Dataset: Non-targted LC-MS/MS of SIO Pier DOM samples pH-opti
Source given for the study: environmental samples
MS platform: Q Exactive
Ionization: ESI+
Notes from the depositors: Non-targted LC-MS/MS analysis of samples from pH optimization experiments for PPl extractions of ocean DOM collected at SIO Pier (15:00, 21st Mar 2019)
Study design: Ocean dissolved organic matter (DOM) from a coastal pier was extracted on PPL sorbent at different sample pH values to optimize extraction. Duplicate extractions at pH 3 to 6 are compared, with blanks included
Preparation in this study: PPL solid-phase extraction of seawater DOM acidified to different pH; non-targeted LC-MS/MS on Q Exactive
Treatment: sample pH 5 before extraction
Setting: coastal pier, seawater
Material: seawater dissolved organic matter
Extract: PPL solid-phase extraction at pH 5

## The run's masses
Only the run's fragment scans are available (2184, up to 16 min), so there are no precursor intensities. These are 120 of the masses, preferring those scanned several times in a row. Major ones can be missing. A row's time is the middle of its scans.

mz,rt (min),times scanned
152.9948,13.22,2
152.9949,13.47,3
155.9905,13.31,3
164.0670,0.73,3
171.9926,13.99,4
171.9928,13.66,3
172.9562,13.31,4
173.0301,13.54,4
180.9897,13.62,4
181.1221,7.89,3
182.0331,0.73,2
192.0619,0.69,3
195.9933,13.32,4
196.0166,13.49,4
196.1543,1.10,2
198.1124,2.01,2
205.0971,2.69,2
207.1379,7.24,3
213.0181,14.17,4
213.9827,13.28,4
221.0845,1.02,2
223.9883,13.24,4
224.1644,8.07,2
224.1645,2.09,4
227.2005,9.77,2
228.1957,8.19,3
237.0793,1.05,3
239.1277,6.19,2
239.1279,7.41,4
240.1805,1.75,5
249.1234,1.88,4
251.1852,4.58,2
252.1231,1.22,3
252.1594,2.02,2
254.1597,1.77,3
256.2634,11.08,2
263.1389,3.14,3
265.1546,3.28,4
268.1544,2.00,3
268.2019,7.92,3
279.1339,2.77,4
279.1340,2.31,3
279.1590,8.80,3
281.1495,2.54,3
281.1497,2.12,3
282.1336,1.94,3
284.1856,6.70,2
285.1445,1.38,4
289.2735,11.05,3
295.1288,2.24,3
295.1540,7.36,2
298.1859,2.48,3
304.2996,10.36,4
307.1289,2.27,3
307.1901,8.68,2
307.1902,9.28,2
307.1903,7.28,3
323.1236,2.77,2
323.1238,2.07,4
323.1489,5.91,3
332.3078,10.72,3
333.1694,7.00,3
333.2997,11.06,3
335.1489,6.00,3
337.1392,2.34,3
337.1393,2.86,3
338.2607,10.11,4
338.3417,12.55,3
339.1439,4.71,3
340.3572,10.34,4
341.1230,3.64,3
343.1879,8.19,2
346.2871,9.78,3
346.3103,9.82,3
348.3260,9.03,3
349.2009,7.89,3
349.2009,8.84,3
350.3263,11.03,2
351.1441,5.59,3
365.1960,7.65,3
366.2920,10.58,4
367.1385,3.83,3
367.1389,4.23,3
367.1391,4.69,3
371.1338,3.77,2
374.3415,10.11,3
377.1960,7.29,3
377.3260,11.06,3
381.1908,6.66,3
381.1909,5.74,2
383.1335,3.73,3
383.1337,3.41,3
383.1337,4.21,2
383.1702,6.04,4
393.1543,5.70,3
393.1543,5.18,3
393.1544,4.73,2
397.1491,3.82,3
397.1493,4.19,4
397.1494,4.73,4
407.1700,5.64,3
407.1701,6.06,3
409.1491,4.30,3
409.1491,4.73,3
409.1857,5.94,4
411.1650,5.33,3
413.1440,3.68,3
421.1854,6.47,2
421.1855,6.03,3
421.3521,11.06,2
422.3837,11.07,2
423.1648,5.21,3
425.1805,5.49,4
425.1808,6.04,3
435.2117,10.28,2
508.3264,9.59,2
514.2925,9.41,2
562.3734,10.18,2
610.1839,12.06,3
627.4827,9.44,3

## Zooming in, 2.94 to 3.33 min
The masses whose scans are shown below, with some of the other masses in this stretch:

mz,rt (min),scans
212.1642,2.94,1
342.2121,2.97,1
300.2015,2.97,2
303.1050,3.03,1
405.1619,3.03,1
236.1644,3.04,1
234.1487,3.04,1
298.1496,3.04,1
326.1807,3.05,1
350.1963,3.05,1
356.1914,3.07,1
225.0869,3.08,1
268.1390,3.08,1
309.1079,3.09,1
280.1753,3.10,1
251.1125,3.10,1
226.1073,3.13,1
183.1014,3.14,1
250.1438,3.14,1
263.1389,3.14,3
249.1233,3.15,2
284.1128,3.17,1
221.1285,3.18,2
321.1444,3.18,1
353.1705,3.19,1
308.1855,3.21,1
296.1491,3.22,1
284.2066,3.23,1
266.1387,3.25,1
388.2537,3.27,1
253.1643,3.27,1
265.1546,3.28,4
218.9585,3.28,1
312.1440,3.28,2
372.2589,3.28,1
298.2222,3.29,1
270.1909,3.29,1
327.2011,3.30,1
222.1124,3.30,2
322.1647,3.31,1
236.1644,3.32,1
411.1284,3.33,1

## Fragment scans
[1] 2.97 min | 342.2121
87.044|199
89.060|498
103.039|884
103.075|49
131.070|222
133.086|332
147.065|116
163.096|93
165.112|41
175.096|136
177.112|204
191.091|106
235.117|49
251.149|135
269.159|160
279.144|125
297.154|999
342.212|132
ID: [M+NH4]+ of C14H28O8; a weak lead is CCOC(=O)COCCOCCOCCOCCOCCO or something close to it. Estimated probability 0.51.
Possible structures for C14H28O8 [M+NH4]+ (probability):
CCOC(=O)COCCOCCOCCOCCOCCO 0.42
not listed 0.58
Peak assignments:
87.044 = C4H7O2+
89.060 = C4H9O2+
103.039 = C4H7O3+
103.075 = C5H11O2+
131.070 = C6H11O3+
133.086 = C6H13O3+
147.065 = C6H11O4+
163.096 = C7H15O4+
165.112 = C7H17O4+
175.096 = C8H15O4+
177.112 = C8H17O4+
251.149 = C11H23O6+ (loss of C3H9NO2)
269.159 = C11H25O7+ (loss of C3H7NO)
279.144 = C12H23O7+
297.154 = C12H25O8+ (loss of C2H7N)
342.212 = C14H32NO8+ precursor

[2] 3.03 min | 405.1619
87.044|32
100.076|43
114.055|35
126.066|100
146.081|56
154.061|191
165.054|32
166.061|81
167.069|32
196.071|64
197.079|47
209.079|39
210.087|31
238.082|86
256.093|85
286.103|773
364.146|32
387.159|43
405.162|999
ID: Low-mass fragments fit 154.061 C6H8N3O2+, 146.081 C6H12NO3+, 126.066 C5H8N3O+, 100.076 C5H10NO+.

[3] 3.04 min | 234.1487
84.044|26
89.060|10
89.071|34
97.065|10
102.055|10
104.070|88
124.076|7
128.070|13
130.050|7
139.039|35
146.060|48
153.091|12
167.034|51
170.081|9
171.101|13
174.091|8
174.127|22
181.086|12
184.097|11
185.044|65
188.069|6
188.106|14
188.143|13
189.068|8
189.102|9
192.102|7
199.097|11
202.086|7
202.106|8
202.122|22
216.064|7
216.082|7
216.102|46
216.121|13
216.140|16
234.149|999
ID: Best ion formula, uncertain: C14H20NO2+.

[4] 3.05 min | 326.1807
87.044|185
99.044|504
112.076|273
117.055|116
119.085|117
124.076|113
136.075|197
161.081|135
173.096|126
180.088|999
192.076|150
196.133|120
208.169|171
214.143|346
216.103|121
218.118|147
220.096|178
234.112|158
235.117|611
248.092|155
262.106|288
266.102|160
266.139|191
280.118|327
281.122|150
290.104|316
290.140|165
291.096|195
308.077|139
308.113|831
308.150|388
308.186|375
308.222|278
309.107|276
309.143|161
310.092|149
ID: Best ion formula, uncertain: C13H28NO8+. This spectrum alone may not be enough to confirm it.

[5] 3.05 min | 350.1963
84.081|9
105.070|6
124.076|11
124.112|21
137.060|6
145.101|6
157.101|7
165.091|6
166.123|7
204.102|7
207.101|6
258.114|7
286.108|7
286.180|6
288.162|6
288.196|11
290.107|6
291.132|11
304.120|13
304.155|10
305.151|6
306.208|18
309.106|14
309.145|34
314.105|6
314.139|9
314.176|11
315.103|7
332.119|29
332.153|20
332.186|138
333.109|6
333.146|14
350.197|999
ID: Neutral losses: H2O to 332.186. Low-mass fragments fit 166.123 C10H16NO+, 157.101 C12H13+, 124.112 C8H14N+, 124.076 C7H10NO+, 84.081 C5H10N+.

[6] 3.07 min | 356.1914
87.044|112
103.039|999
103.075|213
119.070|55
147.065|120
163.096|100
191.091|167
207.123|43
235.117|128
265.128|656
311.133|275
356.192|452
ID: C14H30NO9+; most likely C14H26O9 as [M+NH4]+. No structure assigned. Estimated probability 0.79. Class: Carboxylic acids and derivatives.
Possible structures for C14H26O9 [M+NH4]+ (probability):
CCOC(=O)COCCOCCOCCOCCOCC(=O)O 0.21
not listed 0.79
Peak assignments:
87.044 = C4H7O2+
103.039 = C4H7O3+
103.075 = C5H11O2+
119.070 = C5H11O3+
147.065 = C6H11O4+
163.096 = C7H15O4+
191.091 = C8H15O5+
207.123 = C9H19O5+
235.117 = C10H19O6+
265.128 = C11H21O7+ (loss of C3H9NO2)
311.133 = C12H23O9+ (loss of C2H7N)
356.192 = C14H30NO9+ precursor

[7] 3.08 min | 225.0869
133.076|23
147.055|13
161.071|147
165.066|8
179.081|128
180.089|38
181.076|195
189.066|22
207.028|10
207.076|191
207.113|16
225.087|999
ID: C10H13N2O4+; most likely C10H12N2O4 as [M+H]+. No structure assigned. Estimated probability 0.91.
Peak assignments:
133.076 = C8H9N2+ (loss of C2H4O4)
147.055 = C8H7N2O+ (loss of C2H6O3)
161.071 = C9H9N2O+ (loss of CH2O2 + H2O)
165.066 = C8H9N2O2+ (loss of C2H4O2)
179.081 = C9H11N2O2+ (loss of CH2O2)
180.089 = C9H12N2O2+•
189.066 = C10H9N2O2+ (loss of 2 H2O)
207.076 = C10H11N2O3+ (loss of H2O)
225.087 = C10H13N2O4+ precursor

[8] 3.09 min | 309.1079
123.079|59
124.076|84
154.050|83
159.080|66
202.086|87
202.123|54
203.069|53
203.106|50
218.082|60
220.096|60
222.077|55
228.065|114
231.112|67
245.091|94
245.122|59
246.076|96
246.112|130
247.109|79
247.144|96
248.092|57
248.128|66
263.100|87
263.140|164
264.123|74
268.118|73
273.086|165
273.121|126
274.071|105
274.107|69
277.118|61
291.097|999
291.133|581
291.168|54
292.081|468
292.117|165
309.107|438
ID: Best ion formula, uncertain: C14H17N2O6+. Estimated probability 0.89.
Peak assignments:
123.079 = C8H11O+
124.076 = C7H10NO+
154.050 = C7H8NO3+
159.080 = C11H11O+
202.086 = C12H12NO2+
202.123 = C13H16NO+
203.069 = C12H11O3+
203.106 = C13H15O2+
218.082 = C12H12NO3+ (loss of C2H5NO3)
220.096 = C12H14NO3+ (loss of C2H3NO3)
222.077 = C11H12NO4+ (loss of C3H5NO2)
228.065 = C13H10NO3+
231.112 = C13H15N2O2+ (loss of CH2O4)
245.091 = C13H13N2O3+ (loss of CH2O2 + H2O)
246.076 = C13H12NO4+ (loss of CH5NO2)
248.092 = C13H14NO4+ (loss of CH3NO2)
274.071 = C14H12NO5+ (loss of H2O + NH3)
291.097 = C14H15N2O5+ (loss of H2O)
292.081 = C14H14NO6+ (loss of NH3)
309.107 = C14H17N2O6+ precursor

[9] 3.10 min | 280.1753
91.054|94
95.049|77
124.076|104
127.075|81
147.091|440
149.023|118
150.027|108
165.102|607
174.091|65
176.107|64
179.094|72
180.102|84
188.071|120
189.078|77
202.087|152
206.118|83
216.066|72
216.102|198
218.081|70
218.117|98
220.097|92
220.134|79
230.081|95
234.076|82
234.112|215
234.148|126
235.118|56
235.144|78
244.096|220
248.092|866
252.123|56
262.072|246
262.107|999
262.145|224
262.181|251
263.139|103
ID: Best ion formula, uncertain: C12H26NO6+. This spectrum alone may not be enough to confirm it.

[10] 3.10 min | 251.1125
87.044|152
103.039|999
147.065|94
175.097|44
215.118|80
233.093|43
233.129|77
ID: C10H19O7+; most likely C10H18O7 as [M+H]+. No structure assigned. Estimated probability 0.86. Class: Carboxylic acids and derivatives.
Peak assignments:
87.044 = C4H7O2+
103.039 = C4H7O3+
147.065 = C6H11O4+
175.097 = C8H15O4+ (loss of C2H4O3)

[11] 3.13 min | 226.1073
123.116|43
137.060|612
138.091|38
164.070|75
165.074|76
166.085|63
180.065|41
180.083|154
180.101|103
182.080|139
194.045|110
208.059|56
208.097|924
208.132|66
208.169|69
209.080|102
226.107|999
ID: C11H16NO4+; most likely C11H15NO4 as [M+H]+. No structure assigned. Estimated probability 0.87.
Peak assignments:
123.116 = C9H15+
137.060 = C8H9O2+ (loss of C3H7NO2)
138.091 = C8H12NO+ (loss of C3H4O3)
164.070 = C9H10NO2+ (loss of C2H6O2)
166.085 = C9H12NO2+ (loss of C2H4O2)
180.065 = C9H10NO3+ (loss of C2H6O)
180.101 = C10H14NO2+ (loss of CH2O2)
208.097 = C11H14NO3+ (loss of H2O)
209.080 = C11H13O4+ (loss of NH3)
226.107 = C11H16NO4+ precursor

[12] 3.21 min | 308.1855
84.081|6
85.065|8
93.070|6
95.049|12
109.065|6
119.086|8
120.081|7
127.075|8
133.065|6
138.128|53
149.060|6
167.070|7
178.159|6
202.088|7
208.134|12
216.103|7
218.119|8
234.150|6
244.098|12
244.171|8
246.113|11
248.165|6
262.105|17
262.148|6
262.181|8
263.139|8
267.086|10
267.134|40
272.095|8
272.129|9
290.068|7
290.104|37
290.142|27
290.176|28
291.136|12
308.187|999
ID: Best ion formula, uncertain: C17H26NO4+. This spectrum alone may not be enough to confirm it.

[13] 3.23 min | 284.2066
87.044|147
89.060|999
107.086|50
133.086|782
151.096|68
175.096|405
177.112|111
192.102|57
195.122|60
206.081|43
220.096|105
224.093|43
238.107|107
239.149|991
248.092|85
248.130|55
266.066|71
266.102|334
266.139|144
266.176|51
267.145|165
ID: C12H30NO6+; most likely C12H26O6 as [M+NH4]+. No structure assigned. Estimated probability 0.89. Class: Organooxygen compounds.
Possible structures for C12H26O6 [M+NH4]+ (probability):
3,6,9,12,15-Pentaoxaheptadecan-1-ol, CCOCCOCCOCCOCCOCCO 0.23
not listed 0.77
Peak assignments:
87.044 = C4H7O2+
89.060 = C4H9O2+
107.086 = C8H11+
133.086 = C6H13O3+
151.096 = C6H15O4+
195.122 = C8H19O5+ (loss of C4H11NO)
239.149 = C10H23O6+ (loss of C2H7N)

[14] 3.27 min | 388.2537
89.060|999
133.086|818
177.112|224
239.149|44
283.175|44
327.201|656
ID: Likely Octaethylene glycol, OCCOCCOCCOCCOCCOCCOCCOCCO (C16H34O9, [M+NH4]+). Estimated probability 0.88. Class: Organooxygen compounds.
Possible structures for C16H34O9 [M+NH4]+ (probability):
Octaethylene glycol, OCCOCCOCCOCCOCCOCCOCCOCCO 0.88
not listed 0.12
Peak assignments:
89.060 = C4H9O2+
133.086 = C6H13O3+
177.112 = C8H17O4+
239.149 = C10H23O6+
283.175 = C12H27O7+
327.201 = C14H31O8+ (loss of C2H7NO)

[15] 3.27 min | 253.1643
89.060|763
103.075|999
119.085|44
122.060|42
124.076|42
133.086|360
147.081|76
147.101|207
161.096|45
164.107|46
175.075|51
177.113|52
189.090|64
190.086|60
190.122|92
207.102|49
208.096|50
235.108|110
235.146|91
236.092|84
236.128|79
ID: Candidate ion formulas, none certain: C11H25O6+, score 0.46. Low-mass fragments fit 147.101 C7H15O3+, 133.086 C6H13O3+, 103.075 C5H11O2+, 89.060 C4H9O2+. Commonly read as 133.086 (polyethylene glycol unit), 89.060 (polyethylene glycol unit), though other structures fit.

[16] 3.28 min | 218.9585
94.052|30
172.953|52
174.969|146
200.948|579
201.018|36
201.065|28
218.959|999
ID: Neutral losses: H2O to 200.948, CO2 to 174.969.

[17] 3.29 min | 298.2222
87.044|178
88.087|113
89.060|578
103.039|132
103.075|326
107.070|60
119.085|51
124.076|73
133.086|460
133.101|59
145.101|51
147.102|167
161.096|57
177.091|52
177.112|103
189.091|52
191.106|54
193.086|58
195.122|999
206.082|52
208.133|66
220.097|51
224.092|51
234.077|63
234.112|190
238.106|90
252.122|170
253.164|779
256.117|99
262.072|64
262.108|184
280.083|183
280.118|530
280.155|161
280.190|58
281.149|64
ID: Best ion formula, uncertain: C13H32NO6+. Estimated probability 0.61.
Peak assignments:
87.044 = C4H7O2+
89.060 = C4H9O2+
103.039 = C4H7O3+
103.075 = C5H11O2+
107.070 = C4H11O3+
119.085 = C9H11+
133.086 = C6H13O3+
133.101 = C10H13+
145.101 = C11H13+
147.102 = C7H15O3+
161.096 = C11H13O+
195.122 = C8H19O5+
253.164 = C11H25O6+ (loss of C2H7N)

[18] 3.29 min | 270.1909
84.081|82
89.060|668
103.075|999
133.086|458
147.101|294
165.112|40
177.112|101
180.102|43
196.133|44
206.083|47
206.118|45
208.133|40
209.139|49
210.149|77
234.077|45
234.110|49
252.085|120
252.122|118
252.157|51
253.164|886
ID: [M+NH4]+ of C11H24O6: 2,5,8,11,14-Pentaoxahexadecan-16-ol, COCCOCCOCCOCCOCCO. Estimated probability 0.92. Class: Organooxygen compounds.
Possible structures for C11H24O6 [M+NH4]+ (probability):
2,5,8,11,14-Pentaoxahexadecan-16-ol, COCCOCCOCCOCCOCCO 0.92
not listed 0.08
Peak assignments:
89.060 = C4H9O2+
103.075 = C5H11O2+
133.086 = C6H13O3+
147.101 = C7H15O3+
165.112 = C7H17O4+
177.112 = C8H17O4+
209.139 = C9H21O5+ (loss of C2H7NO)
253.164 = C11H25O6+ (loss of NH3)

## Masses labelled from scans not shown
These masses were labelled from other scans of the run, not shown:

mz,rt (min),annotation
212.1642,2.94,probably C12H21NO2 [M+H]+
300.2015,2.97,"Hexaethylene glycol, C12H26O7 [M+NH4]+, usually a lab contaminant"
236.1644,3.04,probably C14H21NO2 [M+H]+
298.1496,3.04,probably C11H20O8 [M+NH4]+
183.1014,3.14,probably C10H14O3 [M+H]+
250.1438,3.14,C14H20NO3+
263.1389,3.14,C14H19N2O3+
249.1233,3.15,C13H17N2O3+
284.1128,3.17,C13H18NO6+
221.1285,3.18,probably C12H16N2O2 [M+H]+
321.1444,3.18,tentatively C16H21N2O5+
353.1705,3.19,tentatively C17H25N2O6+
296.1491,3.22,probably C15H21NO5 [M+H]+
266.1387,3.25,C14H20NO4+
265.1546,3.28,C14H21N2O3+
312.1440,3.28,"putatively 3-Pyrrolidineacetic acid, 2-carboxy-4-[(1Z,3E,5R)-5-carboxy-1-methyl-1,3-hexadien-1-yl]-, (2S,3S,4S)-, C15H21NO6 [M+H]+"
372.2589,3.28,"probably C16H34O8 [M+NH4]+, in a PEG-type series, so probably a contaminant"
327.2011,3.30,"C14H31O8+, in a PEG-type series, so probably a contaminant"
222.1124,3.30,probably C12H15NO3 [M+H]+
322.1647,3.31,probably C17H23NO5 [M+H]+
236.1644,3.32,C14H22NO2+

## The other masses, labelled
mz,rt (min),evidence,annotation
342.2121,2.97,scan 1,"tentatively CCOC(=O)COCCOCCOCCOCCOCCO or an isomer, C14H28O8 [M+NH4]+, usually a lab contaminant"
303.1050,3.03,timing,probably [M+Na]+ of the molecule that gives 298.1496 (C11H20O8)
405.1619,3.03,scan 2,unknown
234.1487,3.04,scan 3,tentatively C14H20NO2+
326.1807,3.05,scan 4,tentatively C13H28NO8+
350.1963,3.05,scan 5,unknown
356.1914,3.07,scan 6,probably C14H26O9 [M+NH4]+
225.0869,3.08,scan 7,probably C10H12N2O4 [M+H]+
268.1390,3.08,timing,probably [M+NH4]+ of the molecule that gives 251.1125 (C10H18O7)
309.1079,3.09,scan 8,tentatively C14H17N2O6+
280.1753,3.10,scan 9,tentatively C12H26NO6+
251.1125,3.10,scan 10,probably C10H18O7 [M+H]+
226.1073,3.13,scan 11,probably C11H15NO4 [M+H]+
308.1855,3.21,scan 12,tentatively C17H26NO4+
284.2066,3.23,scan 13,"probably C12H26O6 [M+NH4]+, in a PEG-type series, so probably a contaminant"
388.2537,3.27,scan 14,"likely Octaethylene glycol, C16H34O9 [M+NH4]+, usually a lab contaminant"
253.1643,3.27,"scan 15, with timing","probably [M+H]+ of the molecule that gives 270.1909 (2,5,8,11,14-Pentaoxahexadecan-16-ol), usually a lab contaminant"
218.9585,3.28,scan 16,unknown
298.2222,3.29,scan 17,tentatively C13H32NO6+
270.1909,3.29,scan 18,"2,5,8,11,14-Pentaoxahexadecan-16-ol, C11H24O6 [M+NH4]+, usually a lab contaminant"
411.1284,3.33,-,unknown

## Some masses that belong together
- At 3.04 min, 2 masses probably come from one molecule, C11H20O8: 298.1496 [M+NH4]+ and 303.1050 [M+Na]+.
- At 3.10 min, 2 masses probably come from one molecule, C10H18O7: 251.1125 [M+H]+ and 268.1390 [M+NH4]+.
- At 3.29 min, 2 masses probably come from one molecule, 2,5,8,11,14-Pentaoxahexadecan-16-ol (C11H24O6), usually a lab contaminant: 270.1909 [M+NH4]+ and 253.1643 [M+H]+.